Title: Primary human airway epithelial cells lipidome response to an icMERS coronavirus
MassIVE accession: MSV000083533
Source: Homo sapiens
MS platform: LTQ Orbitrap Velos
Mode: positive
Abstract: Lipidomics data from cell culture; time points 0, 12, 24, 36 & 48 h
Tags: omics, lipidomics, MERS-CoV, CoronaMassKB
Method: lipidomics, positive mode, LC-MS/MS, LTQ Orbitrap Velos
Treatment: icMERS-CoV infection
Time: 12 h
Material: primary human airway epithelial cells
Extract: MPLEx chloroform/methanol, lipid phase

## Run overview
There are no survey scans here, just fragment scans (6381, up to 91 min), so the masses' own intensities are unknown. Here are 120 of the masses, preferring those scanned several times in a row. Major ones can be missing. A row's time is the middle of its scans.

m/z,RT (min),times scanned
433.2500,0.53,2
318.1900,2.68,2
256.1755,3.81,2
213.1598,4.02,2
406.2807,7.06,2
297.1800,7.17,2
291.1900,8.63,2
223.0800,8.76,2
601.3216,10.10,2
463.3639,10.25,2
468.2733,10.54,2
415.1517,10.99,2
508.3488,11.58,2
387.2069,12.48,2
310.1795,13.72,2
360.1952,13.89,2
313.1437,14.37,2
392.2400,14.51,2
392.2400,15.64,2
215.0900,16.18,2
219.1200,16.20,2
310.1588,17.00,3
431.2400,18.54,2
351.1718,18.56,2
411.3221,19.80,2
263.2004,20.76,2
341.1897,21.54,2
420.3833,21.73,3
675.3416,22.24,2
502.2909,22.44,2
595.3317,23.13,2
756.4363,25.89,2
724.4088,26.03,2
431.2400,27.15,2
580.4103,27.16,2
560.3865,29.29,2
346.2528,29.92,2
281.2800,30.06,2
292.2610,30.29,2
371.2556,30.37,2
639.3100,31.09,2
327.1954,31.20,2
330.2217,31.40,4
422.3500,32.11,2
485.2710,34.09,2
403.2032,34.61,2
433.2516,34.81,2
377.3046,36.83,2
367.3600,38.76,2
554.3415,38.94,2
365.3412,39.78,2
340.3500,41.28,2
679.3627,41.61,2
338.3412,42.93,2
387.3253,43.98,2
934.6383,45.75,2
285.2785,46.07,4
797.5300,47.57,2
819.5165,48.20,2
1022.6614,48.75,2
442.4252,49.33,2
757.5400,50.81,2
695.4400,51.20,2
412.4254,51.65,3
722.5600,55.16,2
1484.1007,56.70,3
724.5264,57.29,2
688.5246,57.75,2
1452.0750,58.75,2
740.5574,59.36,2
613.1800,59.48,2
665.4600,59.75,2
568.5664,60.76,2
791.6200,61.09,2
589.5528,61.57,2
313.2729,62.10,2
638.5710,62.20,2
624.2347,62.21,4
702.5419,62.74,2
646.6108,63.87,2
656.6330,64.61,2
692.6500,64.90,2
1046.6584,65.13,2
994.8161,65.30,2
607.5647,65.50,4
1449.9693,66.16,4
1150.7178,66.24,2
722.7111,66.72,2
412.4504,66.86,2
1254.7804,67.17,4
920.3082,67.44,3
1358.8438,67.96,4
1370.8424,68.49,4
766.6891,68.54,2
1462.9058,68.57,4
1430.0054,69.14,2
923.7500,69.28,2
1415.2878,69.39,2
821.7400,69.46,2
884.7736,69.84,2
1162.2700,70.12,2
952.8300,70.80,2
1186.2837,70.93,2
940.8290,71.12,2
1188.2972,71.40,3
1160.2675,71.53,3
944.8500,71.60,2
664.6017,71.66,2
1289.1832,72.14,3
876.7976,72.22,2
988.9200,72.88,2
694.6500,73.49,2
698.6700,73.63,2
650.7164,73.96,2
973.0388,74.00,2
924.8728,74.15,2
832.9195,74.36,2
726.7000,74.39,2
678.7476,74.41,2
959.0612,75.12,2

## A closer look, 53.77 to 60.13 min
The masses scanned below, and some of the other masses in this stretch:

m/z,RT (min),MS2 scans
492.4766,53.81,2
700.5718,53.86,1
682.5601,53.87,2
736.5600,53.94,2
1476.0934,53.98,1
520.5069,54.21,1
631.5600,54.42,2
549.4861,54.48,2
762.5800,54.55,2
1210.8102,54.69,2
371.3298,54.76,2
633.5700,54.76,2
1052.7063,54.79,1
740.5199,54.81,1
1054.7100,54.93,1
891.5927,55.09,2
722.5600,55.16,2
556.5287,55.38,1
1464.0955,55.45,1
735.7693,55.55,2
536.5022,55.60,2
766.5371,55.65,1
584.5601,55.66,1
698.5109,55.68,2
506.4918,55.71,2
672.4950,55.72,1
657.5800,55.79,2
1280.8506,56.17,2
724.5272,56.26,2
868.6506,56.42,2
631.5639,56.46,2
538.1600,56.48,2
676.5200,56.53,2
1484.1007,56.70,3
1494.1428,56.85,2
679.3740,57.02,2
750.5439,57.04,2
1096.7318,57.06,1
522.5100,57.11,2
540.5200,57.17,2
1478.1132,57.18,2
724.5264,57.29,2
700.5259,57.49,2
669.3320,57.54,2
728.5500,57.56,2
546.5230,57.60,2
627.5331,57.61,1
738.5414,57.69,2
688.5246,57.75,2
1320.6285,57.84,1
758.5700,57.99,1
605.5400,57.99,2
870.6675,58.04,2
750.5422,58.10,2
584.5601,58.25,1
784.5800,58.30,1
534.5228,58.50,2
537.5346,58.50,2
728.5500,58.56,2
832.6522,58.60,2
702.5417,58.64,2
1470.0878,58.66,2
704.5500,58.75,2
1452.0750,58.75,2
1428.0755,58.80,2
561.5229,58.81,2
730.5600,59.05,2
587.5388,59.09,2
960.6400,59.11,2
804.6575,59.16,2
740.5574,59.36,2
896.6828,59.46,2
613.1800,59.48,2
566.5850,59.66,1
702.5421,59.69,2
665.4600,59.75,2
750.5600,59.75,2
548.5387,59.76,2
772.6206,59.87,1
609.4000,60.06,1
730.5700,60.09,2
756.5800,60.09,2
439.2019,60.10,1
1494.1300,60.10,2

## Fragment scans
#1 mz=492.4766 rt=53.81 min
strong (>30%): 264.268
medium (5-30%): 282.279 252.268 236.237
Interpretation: [M+H-H2O]+ of Cer 18:1;O2/14:0, C32H63NO3 (rule-based lipid annotation). Double-bond positions are not determined.
Peak assignments: 236.237: C16H30N+ | 252.268: C17H34N+ | 264.268: C18H34N+ | 282.279: C18H36NO+

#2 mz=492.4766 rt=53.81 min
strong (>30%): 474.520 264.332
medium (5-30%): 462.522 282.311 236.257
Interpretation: The ion is C32H62NO2+. This scan alone may not settle the call. Some main peaks are unassigned, so the spectrum may be mixed.

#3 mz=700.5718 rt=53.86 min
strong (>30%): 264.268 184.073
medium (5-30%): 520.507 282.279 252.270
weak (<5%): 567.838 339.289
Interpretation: [M+H]+ of HexCer 18:1;O2/16:0, C40H77NO8 (rule-based lipid annotation).
Peak assignments: 252.270: C17H34N+ | 264.268: C18H34N+ | 282.279: C18H36NO+ | 339.289: C21H39O3+ | 520.507: C34H66NO2+

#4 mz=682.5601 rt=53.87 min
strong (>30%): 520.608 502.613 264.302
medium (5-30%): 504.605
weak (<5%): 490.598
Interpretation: The ion is C40H76NO7+. This scan alone may not settle the call. Some main peaks are unassigned, so the spectrum may be mixed.

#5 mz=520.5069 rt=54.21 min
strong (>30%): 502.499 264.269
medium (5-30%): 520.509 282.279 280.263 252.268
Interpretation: Fragments are those of a ceramide. Mass fits Cer 18:1;O2/16:0, C34H67NO3, as [M+H-H2O]+.
Peak assignments: 252.268: C17H34N+ | 264.269: C18H34N+ | 280.263: C18H34NO+ | 282.279: C18H36NO+ | 502.499: C34H64NO+ (H2O lost) | 520.509: C34H66NO2+ (precursor)

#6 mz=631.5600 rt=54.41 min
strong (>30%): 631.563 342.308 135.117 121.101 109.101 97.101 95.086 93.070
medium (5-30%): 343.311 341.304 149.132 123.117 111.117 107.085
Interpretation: Small ions: 149.132 C11H17+, 135.117 C10H15+, 123.117 C9H15+, 121.101 C9H13+, 111.117 C8H15+, 109.101 C8H13+, 107.085 C8H11+, 97.101 C7H13+, 95.086 C7H11+, 93.070 C7H9+. Candidate ion formulas, none certain: C36H75N2O6+ 0.10.

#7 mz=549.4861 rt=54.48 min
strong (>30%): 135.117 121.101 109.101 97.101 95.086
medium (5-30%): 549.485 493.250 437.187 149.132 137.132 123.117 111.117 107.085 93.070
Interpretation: Ion C35H65O4+, likely [M+H-H2O]+ of C35H66O5; structure open. Confidence 0.90.
Peak assignments: 93.070: C7H9+ | 95.086: C7H11+ | 97.101: C7H13+ | 107.085: C8H11+ | 109.101: C8H13+ | 111.117: C8H15+ | 121.101: C9H13+ | 123.117: C9H15+ | 135.117: C10H15+ | 137.132: C10H17+ | 149.132: C11H17+ | 549.485: C35H65O4+ (precursor)

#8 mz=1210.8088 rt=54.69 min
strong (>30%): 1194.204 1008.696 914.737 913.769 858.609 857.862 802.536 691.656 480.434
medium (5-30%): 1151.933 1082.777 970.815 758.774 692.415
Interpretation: Best ion formula, uncertain: C61H109N11NaO12+. Confidence 0.58.

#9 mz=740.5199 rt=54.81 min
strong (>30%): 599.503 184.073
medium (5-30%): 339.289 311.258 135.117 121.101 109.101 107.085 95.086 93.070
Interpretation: The ion is C41H75NO8P+. Confidence 1.00.
Peak assignments: 93.070: C7H9+ | 95.086: C7H11+ | 107.085: C8H11+ | 109.101: C8H13+ | 121.101: C9H13+ | 135.117: C10H15+ | 184.073: C5H15NO4P+ | 311.258: C19H35O3+ | 339.289: C21H39O3+ | 599.503: C39H67O4+

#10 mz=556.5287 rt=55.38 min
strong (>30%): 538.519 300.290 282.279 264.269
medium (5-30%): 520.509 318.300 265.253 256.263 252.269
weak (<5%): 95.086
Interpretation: Ion C34H70NO4+, likely [M+H]+ of C34H69NO4; structure open. Confidence 0.98.
Peak assignments: 95.086: C7H11+ | 252.269: C17H34N+ | 256.263: C16H34NO+ | 264.269: C18H34N+ | 265.253: C18H33O+ | 282.279: C18H36NO+ | 300.290: C18H38NO2+ | 318.300: C18H40NO3+ | 520.509: C34H66NO2+ (2 H2O lost) | 538.519: C34H68NO3+ (H2O lost)

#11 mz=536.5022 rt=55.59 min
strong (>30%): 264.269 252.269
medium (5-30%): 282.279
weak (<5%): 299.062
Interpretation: Cer 18:1;O2/16:1, C34H65NO3, [M+H]+; ceramide by its class-specific fragments.
Peak assignments: 252.269: C17H34N+ | 264.269: C18H34N+ | 282.279: C18H36NO+

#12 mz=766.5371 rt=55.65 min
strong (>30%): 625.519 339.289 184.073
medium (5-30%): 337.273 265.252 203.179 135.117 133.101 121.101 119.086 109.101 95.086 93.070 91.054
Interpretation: The ion is C43H77NO8P+. Confidence 1.00.
Peak assignments: 91.054: C7H7+ | 93.070: C7H9+ | 95.086: C7H11+ | 109.101: C8H13+ | 119.086: C9H11+ | 121.101: C9H13+ | 133.101: C10H13+ | 135.117: C10H15+ | 184.073: C5H15NO4P+ | 203.179: C15H23+ | 265.252: C18H33O+ | 337.273: C21H37O3+ | 339.289: C21H39O3+ | 625.519: C41H69O4+

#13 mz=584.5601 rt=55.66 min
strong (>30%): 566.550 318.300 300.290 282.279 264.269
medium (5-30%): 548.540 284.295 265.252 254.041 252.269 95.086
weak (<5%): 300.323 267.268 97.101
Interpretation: Ion C36H74NO4+, likely [M+H]+ of C36H73NO4; structure open. Confidence 1.00.
Peak assignments: 95.086: C7H11+ | 97.101: C7H13+ | 252.269: C17H34N+ | 264.269: C18H34N+ | 265.252: C18H33O+ | 267.268: C18H35O+ | 282.279: C18H36NO+ | 284.295: C18H38NO+ | 300.290: C18H38NO2+ | 318.300: C18H40NO3+ | 548.540: C36H70NO2+ (2 H2O lost) | 566.550: C36H72NO3+ (H2O lost)

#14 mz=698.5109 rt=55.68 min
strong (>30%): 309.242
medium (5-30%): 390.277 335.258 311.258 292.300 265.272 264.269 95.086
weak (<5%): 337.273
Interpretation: The ion is C39H73NO7P+. Confidence 1.00.
Peak assignments: 95.086: C7H11+ | 264.269: C18H34N+ | 292.300: C20H38N+ | 309.242: C19H33O3+ | 311.258: C19H35O3+ | 335.258: C21H35O3+ | 337.273: C21H37O3+ | 390.277: C20H41NO4P+

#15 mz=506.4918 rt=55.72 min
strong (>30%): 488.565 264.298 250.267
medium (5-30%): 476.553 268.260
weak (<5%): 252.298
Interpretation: The ion is C33H64NO2+. This scan alone may not settle the call. Some main peaks are unassigned, so the spectrum may be mixed.

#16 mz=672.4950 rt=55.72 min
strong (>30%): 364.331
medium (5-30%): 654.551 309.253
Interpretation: Best ion formula, uncertain: C37H71NO7P+. This scan alone may not settle the call.

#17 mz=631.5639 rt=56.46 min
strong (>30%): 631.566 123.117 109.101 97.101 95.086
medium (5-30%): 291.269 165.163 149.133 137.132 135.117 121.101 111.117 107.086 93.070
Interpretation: Best ion formula, uncertain: C41H75O4+.
Peak assignments: 93.070: C7H9+ | 95.086: C7H11+ | 97.101: C7H13+ | 107.086: C8H11+ | 109.101: C8H13+ | 111.117: C8H15+ | 121.101: C9H13+ | 123.117: C9H15+ | 135.117: C10H15+ | 137.132: C10H17+ | 149.133: C11H17+ | 165.163: C12H21+ | 291.269: C20H35O+ | 631.566: C41H75O4+ (precursor)

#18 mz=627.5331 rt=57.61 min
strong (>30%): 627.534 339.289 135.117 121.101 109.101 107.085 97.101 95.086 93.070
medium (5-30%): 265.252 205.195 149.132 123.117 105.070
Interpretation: Ion C41H71O4+, likely [M+H-H2O]+ of C41H72O5; structure open. Confidence 0.96.
Peak assignments: 93.070: C7H9+ | 95.086: C7H11+ | 97.101: C7H13+ | 105.070: C8H9+ | 107.085: C8H11+ | 109.101: C8H13+ | 121.101: C9H13+ | 123.117: C9H15+ | 135.117: C10H15+ | 149.132: C11H17+ | 205.195: C15H25+ | 265.252: C18H33O+ | 339.289: C21H39O3+ | 627.534: C41H71O4+ (precursor)

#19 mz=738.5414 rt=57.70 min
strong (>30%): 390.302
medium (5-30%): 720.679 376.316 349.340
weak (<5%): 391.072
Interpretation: Best ion formula, uncertain: C42H77NO7P+.
Peak assignments: 390.302: C24H40NO3+

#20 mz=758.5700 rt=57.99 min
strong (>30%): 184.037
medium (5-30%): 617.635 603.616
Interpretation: Best ion formula, uncertain: C42H81NO8P+. Confidence 0.69. Likely class: Glycerophospholipids.
Peak assignments: 184.037: C4H11NO5P+

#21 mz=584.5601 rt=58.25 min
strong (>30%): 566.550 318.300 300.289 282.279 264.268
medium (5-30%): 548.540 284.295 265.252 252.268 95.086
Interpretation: Ion C36H74NO4+, likely [M+H]+ of C36H73NO4; structure open. Confidence 1.00.
Peak assignments: 95.086: C7H11+ | 252.268: C17H34N+ | 264.268: C18H34N+ | 265.252: C18H33O+ | 282.279: C18H36NO+ | 284.295: C18H38NO+ | 300.289: C18H38NO2+ | 318.300: C18H40NO3+ | 548.540: C36H70NO2+ (2 H2O lost) | 566.550: C36H72NO3+ (H2O lost)

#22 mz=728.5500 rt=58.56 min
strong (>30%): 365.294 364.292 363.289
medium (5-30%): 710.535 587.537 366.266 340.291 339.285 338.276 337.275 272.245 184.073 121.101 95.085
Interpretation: Small ions: 121.101 C9H13+, 95.085 C7H11+.

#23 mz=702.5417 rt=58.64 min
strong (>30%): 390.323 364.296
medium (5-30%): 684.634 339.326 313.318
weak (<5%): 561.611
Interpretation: The ion is C39H77NO7P+. This scan alone may not settle the call.

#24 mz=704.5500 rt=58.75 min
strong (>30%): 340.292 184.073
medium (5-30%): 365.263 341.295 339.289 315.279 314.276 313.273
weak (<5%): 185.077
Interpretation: Best ion formula, uncertain: C39H77NO7P+. The selected precursor is its M+2 isotope peak. Confidence 0.68.

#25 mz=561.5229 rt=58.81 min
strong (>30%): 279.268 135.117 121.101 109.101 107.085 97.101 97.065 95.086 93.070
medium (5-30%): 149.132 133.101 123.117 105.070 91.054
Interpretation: Ion C37H69O3+, likely [M+H]+ of C37H68O3; structure open. Confidence 0.80.
Peak assignments: 91.054: C7H7+ | 93.070: C7H9+ | 95.086: C7H11+ | 97.065: C6H9O+ | 97.101: C7H13+ | 105.070: C8H9+ | 107.085: C8H11+ | 109.101: C8H13+ | 121.101: C9H13+ | 123.117: C9H15+ | 133.101: C10H13+ | 135.117: C10H15+ | 149.132: C11H17+ | 279.268: C19H35O+

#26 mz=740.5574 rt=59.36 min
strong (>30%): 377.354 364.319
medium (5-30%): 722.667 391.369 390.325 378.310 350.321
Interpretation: The ion is C42H79NO7P+. This scan alone may not settle the call. Confidence 0.97.
Peak assignments: 364.319: C23H42NO2+

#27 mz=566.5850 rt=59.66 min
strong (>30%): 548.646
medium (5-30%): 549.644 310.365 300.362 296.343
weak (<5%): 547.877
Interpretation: Best ion formula, uncertain: C37H76NO2+. This scan alone may not settle the call.

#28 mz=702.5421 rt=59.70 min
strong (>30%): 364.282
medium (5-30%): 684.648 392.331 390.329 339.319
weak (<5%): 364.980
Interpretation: The ion is C39H77NO7P+. This scan alone may not settle the call.

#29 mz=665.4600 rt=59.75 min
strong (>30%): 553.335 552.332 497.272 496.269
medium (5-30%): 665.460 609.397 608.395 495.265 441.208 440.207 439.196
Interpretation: Best ion formula, uncertain: C42H64O4P+. The selected precursor is its M+2 isotope peak.

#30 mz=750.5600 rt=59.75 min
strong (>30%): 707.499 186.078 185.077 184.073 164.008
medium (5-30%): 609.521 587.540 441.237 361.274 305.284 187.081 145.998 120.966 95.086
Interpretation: Small ions: 95.086 C7H11+.

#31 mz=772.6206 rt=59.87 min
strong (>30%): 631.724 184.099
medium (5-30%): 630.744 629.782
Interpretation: Best ion formula, uncertain: C44H87NO7P+. Some main peaks are unassigned, so the spectrum may be mixed.

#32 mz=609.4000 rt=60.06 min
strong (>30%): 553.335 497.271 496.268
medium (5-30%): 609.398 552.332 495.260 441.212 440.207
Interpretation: Candidate ion formulas, none certain: C34H57O9+ 0.37.

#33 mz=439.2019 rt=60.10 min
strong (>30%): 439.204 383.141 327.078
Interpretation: Ion C26H32O4P+, likely [M+H]+ of C26H31O4P; structure open. Confidence 0.78.
Peak assignments: 327.078: C18H16O4P+ | 383.141: C22H24O4P+ (C4H8 lost) | 439.204: C26H32O4P+ (precursor)

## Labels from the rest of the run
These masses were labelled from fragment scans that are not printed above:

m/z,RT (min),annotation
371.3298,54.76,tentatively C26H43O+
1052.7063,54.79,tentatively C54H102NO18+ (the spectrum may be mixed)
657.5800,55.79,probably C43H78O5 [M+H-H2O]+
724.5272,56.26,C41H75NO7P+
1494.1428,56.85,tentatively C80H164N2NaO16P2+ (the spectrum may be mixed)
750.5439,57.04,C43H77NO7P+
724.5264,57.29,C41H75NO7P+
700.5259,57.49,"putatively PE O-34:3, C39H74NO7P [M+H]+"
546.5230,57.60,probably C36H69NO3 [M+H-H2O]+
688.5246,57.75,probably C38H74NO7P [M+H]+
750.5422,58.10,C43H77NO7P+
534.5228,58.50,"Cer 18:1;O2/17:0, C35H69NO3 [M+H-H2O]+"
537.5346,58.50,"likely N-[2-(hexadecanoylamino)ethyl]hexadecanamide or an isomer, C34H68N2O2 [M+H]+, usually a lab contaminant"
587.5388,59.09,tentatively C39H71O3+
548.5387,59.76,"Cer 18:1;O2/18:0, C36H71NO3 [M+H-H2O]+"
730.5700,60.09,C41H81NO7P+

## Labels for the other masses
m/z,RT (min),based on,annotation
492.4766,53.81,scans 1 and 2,"Cer 18:1;O2/14:0, C32H63NO3 [M+H-H2O]+"
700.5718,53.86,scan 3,"HexCer 18:1;O2/16:0, C40H77NO8 [M+H]+"
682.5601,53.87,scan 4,probably C40H76NO7+ (the spectrum may be mixed)
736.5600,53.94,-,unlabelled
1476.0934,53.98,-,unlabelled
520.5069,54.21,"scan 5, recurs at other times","Cer 18:1;O2/16:0, C34H67NO3 [M+H-H2O]+ (perhaps background, or a peak's tail)"
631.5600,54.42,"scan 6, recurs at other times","unlabelled (perhaps background, or a peak's tail)"
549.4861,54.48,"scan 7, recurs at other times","probably C35H66O5 [M+H-H2O]+ (perhaps background, or a peak's tail)"
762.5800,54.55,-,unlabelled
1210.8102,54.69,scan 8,tentatively C61H109N11NaO12+
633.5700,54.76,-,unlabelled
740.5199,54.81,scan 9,C41H75NO8P+
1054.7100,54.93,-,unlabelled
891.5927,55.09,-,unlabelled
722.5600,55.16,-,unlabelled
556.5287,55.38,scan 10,probably C34H69NO4 [M+H]+
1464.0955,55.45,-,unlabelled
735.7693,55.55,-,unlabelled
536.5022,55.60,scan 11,"Cer 18:1;O2/16:1, C34H65NO3 [M+H]+"
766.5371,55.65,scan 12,C43H77NO8P+
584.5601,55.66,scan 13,probably C36H73NO4 [M+H]+
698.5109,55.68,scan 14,C39H73NO7P+
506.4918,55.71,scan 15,probably C33H64NO2+ (the spectrum may be mixed)
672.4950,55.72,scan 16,tentatively C37H71NO7P+
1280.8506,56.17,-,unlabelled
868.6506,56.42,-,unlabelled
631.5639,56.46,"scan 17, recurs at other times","tentatively C41H75O4+ (perhaps background, or a peak's tail)"
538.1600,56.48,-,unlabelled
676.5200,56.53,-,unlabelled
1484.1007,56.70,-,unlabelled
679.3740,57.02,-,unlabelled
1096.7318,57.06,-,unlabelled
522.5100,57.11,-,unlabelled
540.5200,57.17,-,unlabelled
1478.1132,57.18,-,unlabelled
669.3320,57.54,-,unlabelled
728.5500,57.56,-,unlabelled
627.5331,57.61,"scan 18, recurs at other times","probably C41H72O5 [M+H-H2O]+ (perhaps background, or a peak's tail)"
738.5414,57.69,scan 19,tentatively C42H77NO7P+
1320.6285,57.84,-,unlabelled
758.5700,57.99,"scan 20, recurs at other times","tentatively C42H81NO8P+ (perhaps background, or a peak's tail)"
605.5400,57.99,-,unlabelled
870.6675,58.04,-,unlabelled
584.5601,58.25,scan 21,probably C36H73NO4 [M+H]+
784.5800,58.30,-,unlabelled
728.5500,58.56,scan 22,unlabelled
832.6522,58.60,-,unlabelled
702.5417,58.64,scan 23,probably C39H77NO7P+
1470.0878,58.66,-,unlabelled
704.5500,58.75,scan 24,perhaps an isotope peak of C39H77NO7P+
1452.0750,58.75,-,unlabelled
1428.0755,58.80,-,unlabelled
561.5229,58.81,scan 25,probably C37H68O3 [M+H]+
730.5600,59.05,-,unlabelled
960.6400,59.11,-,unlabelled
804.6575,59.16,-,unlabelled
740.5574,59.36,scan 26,probably C42H79NO7P+
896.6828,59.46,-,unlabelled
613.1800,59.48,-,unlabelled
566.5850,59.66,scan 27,tentatively C37H76NO2+
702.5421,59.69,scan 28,probably C39H77NO7P+
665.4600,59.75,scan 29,perhaps an isotope peak of C42H64O4P+
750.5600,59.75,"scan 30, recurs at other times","unlabelled (perhaps background, or a peak's tail)"
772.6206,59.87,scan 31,tentatively C44H87NO7P+ (the spectrum may be mixed)
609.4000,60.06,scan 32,unlabelled
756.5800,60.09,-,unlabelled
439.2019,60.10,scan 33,probably C26H31O4P [M+H]+
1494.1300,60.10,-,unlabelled